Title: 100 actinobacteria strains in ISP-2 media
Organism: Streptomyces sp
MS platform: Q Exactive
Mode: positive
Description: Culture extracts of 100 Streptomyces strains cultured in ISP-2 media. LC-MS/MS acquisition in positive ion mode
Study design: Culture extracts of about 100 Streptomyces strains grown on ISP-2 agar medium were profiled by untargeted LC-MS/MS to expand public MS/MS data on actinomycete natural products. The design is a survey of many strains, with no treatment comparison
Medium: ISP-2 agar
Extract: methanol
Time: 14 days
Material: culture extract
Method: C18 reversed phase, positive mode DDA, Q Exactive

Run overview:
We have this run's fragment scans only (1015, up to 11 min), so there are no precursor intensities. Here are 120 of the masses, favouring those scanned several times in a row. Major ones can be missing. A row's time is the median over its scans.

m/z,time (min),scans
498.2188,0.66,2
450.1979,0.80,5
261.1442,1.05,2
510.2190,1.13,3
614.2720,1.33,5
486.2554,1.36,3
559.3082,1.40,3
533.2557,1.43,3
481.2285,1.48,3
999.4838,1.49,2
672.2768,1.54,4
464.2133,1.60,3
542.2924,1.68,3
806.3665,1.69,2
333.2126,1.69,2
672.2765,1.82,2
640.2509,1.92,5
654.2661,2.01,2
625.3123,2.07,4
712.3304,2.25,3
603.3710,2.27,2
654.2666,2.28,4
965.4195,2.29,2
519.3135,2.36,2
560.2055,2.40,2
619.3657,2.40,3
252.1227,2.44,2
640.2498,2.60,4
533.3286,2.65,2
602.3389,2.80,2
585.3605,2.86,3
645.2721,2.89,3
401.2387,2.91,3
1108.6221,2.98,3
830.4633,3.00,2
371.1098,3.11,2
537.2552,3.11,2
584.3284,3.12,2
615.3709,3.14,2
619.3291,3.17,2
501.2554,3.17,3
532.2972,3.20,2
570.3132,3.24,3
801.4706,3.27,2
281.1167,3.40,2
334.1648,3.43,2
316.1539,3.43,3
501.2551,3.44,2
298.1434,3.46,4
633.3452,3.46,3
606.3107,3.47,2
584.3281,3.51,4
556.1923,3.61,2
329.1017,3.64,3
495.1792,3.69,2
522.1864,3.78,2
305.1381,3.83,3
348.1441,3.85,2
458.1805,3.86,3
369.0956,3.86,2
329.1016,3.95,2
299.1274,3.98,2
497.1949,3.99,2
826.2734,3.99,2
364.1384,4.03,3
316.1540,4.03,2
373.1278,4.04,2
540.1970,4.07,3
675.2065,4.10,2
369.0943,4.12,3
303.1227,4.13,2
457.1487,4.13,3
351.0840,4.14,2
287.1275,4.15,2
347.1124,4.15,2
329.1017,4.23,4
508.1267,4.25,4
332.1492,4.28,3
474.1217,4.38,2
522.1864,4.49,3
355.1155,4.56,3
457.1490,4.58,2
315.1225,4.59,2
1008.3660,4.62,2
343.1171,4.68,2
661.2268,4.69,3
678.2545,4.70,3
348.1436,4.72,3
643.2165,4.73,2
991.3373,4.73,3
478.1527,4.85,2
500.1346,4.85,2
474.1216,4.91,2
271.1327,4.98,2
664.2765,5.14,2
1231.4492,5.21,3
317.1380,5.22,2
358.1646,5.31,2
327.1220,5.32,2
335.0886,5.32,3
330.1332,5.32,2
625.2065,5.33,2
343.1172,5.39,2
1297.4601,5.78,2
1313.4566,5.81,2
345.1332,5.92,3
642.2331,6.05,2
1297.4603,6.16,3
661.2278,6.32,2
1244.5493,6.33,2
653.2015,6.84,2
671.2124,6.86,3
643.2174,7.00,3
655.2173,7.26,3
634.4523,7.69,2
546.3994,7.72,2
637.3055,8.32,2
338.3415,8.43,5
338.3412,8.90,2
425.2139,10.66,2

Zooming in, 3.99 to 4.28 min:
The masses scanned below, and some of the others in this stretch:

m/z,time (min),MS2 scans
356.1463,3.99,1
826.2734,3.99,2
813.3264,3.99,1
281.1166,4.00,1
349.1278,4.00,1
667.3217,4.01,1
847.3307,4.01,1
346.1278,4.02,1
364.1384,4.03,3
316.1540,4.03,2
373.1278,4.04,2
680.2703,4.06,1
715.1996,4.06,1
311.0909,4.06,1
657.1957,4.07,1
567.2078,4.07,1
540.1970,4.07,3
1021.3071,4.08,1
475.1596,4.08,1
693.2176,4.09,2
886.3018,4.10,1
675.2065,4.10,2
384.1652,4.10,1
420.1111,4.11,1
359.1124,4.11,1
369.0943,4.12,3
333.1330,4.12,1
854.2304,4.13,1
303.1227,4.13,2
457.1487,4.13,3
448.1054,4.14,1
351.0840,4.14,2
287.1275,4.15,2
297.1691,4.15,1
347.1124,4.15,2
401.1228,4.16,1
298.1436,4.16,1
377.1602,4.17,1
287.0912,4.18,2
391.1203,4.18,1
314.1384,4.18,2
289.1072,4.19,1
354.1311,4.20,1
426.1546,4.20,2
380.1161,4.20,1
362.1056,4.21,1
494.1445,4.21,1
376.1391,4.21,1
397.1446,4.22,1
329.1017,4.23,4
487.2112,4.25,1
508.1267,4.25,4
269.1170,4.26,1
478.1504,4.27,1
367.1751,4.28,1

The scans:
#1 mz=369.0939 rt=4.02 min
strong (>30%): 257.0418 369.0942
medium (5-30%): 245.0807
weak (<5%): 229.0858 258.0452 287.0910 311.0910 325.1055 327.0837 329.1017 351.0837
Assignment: Peaks explained: 257.0418 C12H10NaO5+, 245.0807 C14H13O4+. Ion formula C18H18NaO7+; adduct and structure open.

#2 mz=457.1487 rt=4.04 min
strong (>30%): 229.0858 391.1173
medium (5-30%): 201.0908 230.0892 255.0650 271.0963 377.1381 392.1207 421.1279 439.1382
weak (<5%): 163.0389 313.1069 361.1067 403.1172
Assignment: Peaks explained: 391.1173 C23H19O6+, 229.0858 C14H13O3+, 201.0908 C13H13O2+. Best ion formula, uncertain: C24H25O9+.

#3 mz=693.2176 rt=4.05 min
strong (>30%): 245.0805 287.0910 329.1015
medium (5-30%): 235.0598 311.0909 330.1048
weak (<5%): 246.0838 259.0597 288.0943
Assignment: Best ion formula, uncertain: C36H37O14+. This ion alone may not settle the call.

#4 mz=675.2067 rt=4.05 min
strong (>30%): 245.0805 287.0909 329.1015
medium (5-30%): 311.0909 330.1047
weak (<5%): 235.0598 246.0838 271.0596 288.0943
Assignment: Tentative formulas, best first: C36H35O13+ 0.75. If right, neutral C36H34O13, [M+H]+. Under C36H35O13+: fragment formulas: 329.1015 C18H17O6+, 287.0909 C16H15O5+, 245.0805 C14H13O4+.

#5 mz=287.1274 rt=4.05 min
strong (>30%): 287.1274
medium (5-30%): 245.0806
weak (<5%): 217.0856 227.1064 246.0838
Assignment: Fragments: 245.0806 C14H13O4+, 227.1064 C15H15O2+, 217.0856 C13H13O3+. Ion formula C17H19O4+; adduct and structure open.

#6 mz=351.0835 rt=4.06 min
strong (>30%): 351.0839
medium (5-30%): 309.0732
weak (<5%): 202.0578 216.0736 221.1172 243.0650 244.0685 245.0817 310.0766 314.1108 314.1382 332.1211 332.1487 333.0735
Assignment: Ion formula C18H16NaO6+; adduct and structure open. This ion alone may not settle the call.

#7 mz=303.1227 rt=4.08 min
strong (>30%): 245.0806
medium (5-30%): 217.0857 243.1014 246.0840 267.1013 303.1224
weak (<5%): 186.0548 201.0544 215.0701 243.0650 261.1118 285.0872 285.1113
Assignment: Fragments: 267.1013 C17H15O3+, 245.0806 C14H13O4+, 243.1014 C15H15O3+, 217.0857 C13H13O3+. C17H19O5+; most likely C17H18O5 as [M+H]+. No structure assigned.

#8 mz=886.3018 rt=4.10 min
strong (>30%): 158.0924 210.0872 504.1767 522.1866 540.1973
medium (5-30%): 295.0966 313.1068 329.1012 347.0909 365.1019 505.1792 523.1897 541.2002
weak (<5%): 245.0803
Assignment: Assigned ions: 540.1973 C27H30N3O9+, 522.1866 C27H28N3O8+, 504.1767 C27H26N3O7+, 313.1068 C18H17O5+, 210.0872 C9H12N3O3+, 158.0924 C6H12N3O2+. Best ion formula, uncertain: C45H48N3O16+.

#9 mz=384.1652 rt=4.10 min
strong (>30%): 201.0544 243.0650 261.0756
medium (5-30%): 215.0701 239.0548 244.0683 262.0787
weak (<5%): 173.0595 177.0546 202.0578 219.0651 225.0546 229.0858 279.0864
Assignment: Peaks explained: 239.0548 C11H11O6+, 201.0544 C12H9O3+. Best ion formula, uncertain: C18H26NO8+. Much of the strong signal is not assigned to this ion.

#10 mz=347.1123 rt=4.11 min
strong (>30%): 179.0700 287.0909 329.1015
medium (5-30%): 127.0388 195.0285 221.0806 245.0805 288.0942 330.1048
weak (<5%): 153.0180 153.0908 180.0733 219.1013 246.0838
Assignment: Assigned ions: 329.1015 C18H17O6+, 287.0909 C16H15O5+, 179.0700 C10H11O3+. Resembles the [M+H]+ spectrum of Octoketide 4b (Cc1cc(O)cc2c1C(=O)CC(O)(Cc1cc(=O)cc(O)o1)O2, m/z 319.0812); the precursor differs by +C2H4. Ion C18H19O7+, neutral C18H18O7. Treat the relationship as a lead only.

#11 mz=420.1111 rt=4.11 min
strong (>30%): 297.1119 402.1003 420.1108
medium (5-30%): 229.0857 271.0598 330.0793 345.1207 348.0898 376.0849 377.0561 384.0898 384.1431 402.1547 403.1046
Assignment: Tentative formulas, best first: C20H22NO7S+ 0.84. If right, neutral C20H21NO7S, [M+H]+. Under C20H22NO7S+: peaks explained: 402.1003 C20H20NO6S+, 384.0898 C20H18NO5S+, 376.0849 C18H18NO6S+, 348.0898 C17H18NO5S+, 297.1119 C18H17O4+, 229.0857 C14H13O3+. Neutral losses: H2O to 402.1003, 2 H2O to 384.0898.

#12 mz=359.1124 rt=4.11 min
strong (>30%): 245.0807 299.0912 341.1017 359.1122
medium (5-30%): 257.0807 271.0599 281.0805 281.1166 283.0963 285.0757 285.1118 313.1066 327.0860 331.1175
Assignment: Assigned ions: 341.1017 C19H17O6+, 299.0912 C17H15O5+, 245.0807 C14H13O4+. Ion formula C19H19O7+; adduct and structure open.

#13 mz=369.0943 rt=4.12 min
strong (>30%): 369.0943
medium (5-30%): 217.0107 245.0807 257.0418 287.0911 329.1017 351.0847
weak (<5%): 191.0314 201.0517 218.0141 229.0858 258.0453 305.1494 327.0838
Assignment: Comes out with scan 10, and the two masses fit one molecule, C18H18O7, as [M+H]+ there and [M+Na]+ here. That would make the ion C18H18NaO7+.

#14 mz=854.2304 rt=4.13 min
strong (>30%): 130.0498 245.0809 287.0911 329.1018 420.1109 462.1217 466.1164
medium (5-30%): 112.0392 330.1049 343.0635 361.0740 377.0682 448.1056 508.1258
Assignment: Low-mass fragments fit 130.0498 C5H8NO3+, 112.0392 C5H6NO2+.

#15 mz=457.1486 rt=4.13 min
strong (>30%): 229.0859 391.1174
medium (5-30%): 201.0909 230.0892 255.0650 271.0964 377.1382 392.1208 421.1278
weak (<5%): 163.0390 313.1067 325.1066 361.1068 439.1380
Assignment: Peaks explained: 421.1278 C24H21O7+, 391.1174 C23H19O6+, 271.0964 C16H15O4+, 255.0650 C15H11O4+, 229.0859 C14H13O3+, 201.0909 C13H13O2+. Best ion formula, uncertain: C24H25O9+.

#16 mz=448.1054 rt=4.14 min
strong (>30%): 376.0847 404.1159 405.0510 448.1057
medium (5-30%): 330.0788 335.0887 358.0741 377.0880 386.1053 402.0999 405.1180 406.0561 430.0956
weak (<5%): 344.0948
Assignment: Tentative formulas, best first: C24H19ClN3O4+ 0.27. Neutral losses: CO2 to 404.1159.

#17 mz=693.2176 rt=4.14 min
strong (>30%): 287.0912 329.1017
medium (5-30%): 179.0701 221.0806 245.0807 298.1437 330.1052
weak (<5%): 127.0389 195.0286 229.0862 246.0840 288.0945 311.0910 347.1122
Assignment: Elutes with scan 10, and the two masses fit one molecule, C18H18O7, as [M+H]+ there and [2M+H]+ here. That would make the ion C36H37O14+.

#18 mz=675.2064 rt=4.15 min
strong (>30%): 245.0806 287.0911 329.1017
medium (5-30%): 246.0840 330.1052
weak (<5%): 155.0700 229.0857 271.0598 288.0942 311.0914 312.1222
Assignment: Tentative formulas, best first: C24H39N2O20+ 0.13.

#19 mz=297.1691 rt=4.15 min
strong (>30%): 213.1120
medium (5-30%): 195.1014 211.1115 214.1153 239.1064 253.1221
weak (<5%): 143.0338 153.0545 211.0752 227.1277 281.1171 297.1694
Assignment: Best ion formula, uncertain: C16H25O5+. This ion alone may not settle the call.

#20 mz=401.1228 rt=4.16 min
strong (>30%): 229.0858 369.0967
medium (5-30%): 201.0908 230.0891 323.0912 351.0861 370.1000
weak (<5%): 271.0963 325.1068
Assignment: Fragments: 369.0967 C20H17O7+, 351.0861 C20H15O6+, 323.0912 C19H15O5+, 229.0858 C14H13O3+, 201.0908 C13H13O2+. C21H21O8+; most likely C21H20O8 as [M+H]+. No structure assigned.

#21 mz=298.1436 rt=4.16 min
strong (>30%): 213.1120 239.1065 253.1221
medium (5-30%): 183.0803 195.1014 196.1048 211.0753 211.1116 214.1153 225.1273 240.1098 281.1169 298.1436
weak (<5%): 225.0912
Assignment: Peaks explained: 253.1221 C17H17O2+, 239.1065 C16H15O2+. Ion formula C18H20NO3+; adduct and structure open.

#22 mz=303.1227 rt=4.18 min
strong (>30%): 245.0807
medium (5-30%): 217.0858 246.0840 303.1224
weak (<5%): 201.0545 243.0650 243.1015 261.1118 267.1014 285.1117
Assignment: Assigned ions: 261.1118 C15H17O4+, 245.0807 C14H13O4+, 243.1015 C15H15O3+, 217.0858 C13H13O3+. C17H19O5+; most likely C17H18O5 as [M+H]+. No structure assigned.

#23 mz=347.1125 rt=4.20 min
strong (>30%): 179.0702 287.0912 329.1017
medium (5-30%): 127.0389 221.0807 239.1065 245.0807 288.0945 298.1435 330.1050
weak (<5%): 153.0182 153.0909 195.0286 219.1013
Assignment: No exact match. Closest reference: Octoketide 4b, Cc1cc(O)cc2c1C(=O)CC(O)(Cc1cc(=O)cc(O)o1)O2 ([M+H]+ 319.0812), shifted by +28.0313 (+C2H4). Formula C18H18O7, [M+H]+. Treat the relationship as a lead only.

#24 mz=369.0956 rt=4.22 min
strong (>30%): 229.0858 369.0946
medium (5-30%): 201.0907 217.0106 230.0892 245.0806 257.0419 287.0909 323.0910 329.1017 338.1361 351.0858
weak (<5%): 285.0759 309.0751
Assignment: Appears at about the same time as scan 10, and the two masses fit one molecule, C18H18O7, as [M+H]+ there and [M+Na]+ here. The ion is then C18H18NaO7+.

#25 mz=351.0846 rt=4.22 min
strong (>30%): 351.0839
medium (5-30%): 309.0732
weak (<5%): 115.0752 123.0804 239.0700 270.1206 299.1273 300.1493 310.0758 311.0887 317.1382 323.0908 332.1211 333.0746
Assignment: Neutral losses: H2O to 333.0746, CO to 323.0908, C2H2O to 309.0732. Low-mass fragments fit 123.0804 C8H11O+, 115.0752 C6H11O2+.

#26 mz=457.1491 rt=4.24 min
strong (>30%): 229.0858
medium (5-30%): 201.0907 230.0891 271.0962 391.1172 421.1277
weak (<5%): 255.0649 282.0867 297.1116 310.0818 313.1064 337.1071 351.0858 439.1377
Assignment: Peaks explained: 391.1172 C23H19O6+, 229.0858 C14H13O3+. Best ion formula, uncertain: C24H25O9+.

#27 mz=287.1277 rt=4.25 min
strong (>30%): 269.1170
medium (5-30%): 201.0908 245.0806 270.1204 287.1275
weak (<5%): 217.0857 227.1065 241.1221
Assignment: Fragment formulas: 269.1170 C17H17O3+, 245.0806 C14H13O4+. C17H19O4+; most likely C17H18O4 as [M+H]+. No structure assigned.

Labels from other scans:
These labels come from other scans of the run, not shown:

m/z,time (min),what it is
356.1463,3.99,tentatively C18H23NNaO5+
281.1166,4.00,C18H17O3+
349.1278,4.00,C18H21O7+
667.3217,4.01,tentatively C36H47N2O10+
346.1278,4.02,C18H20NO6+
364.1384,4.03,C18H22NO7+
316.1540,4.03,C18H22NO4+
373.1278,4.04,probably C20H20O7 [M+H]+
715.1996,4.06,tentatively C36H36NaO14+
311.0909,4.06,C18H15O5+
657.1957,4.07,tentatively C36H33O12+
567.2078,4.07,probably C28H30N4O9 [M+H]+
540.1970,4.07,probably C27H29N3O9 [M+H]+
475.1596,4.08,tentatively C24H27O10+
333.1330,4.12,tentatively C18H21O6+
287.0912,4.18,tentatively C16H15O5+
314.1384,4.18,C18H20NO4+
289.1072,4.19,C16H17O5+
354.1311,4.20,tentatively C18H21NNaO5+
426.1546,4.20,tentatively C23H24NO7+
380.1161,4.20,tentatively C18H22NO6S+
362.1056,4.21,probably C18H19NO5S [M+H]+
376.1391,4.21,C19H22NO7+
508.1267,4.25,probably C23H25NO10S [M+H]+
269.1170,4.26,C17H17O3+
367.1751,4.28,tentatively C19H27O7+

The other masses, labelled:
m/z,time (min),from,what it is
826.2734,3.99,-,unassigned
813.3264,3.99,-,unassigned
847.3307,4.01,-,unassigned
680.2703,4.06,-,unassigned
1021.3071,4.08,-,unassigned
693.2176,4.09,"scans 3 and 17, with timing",probably [2M+H]+ of the molecule that gives 347.1124 (C18H18O7)
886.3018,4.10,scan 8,tentatively C45H48N3O16+
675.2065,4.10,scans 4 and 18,unassigned
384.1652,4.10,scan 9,tentatively C18H26NO8+ (the spectrum may be mixed)
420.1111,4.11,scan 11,unassigned
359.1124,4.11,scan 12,C19H19O7+
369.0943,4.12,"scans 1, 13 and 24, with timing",probably [M+Na]+ of the molecule that gives 347.1124 (C18H18O7)
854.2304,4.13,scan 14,unassigned
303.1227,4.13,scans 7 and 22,probably C17H18O5 [M+H]+
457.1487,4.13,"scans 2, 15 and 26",tentatively C24H25O9+
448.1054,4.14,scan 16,unassigned
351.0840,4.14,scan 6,probably C18H16NaO6+
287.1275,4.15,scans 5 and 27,probably C17H18O4 [M+H]+
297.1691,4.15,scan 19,tentatively C16H25O5+
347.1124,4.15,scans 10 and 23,probably C18H18O7 [M+H]+
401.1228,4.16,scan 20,probably C21H20O8 [M+H]+
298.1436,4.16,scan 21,C18H20NO3+
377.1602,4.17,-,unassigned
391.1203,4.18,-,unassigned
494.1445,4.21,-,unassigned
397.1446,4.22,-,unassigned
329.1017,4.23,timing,probably [M+H-H2O]+ of the molecule that gives 347.1124 (C18H18O7)
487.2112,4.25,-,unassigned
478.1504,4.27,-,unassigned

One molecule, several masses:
- At 4.15 min, 4 masses probably come from one molecule, C18H18O7: 347.1124 [M+H]+, 369.0943 [M+Na]+, 329.1017 [M+H-H2O]+ and 693.2176 [2M+H]+.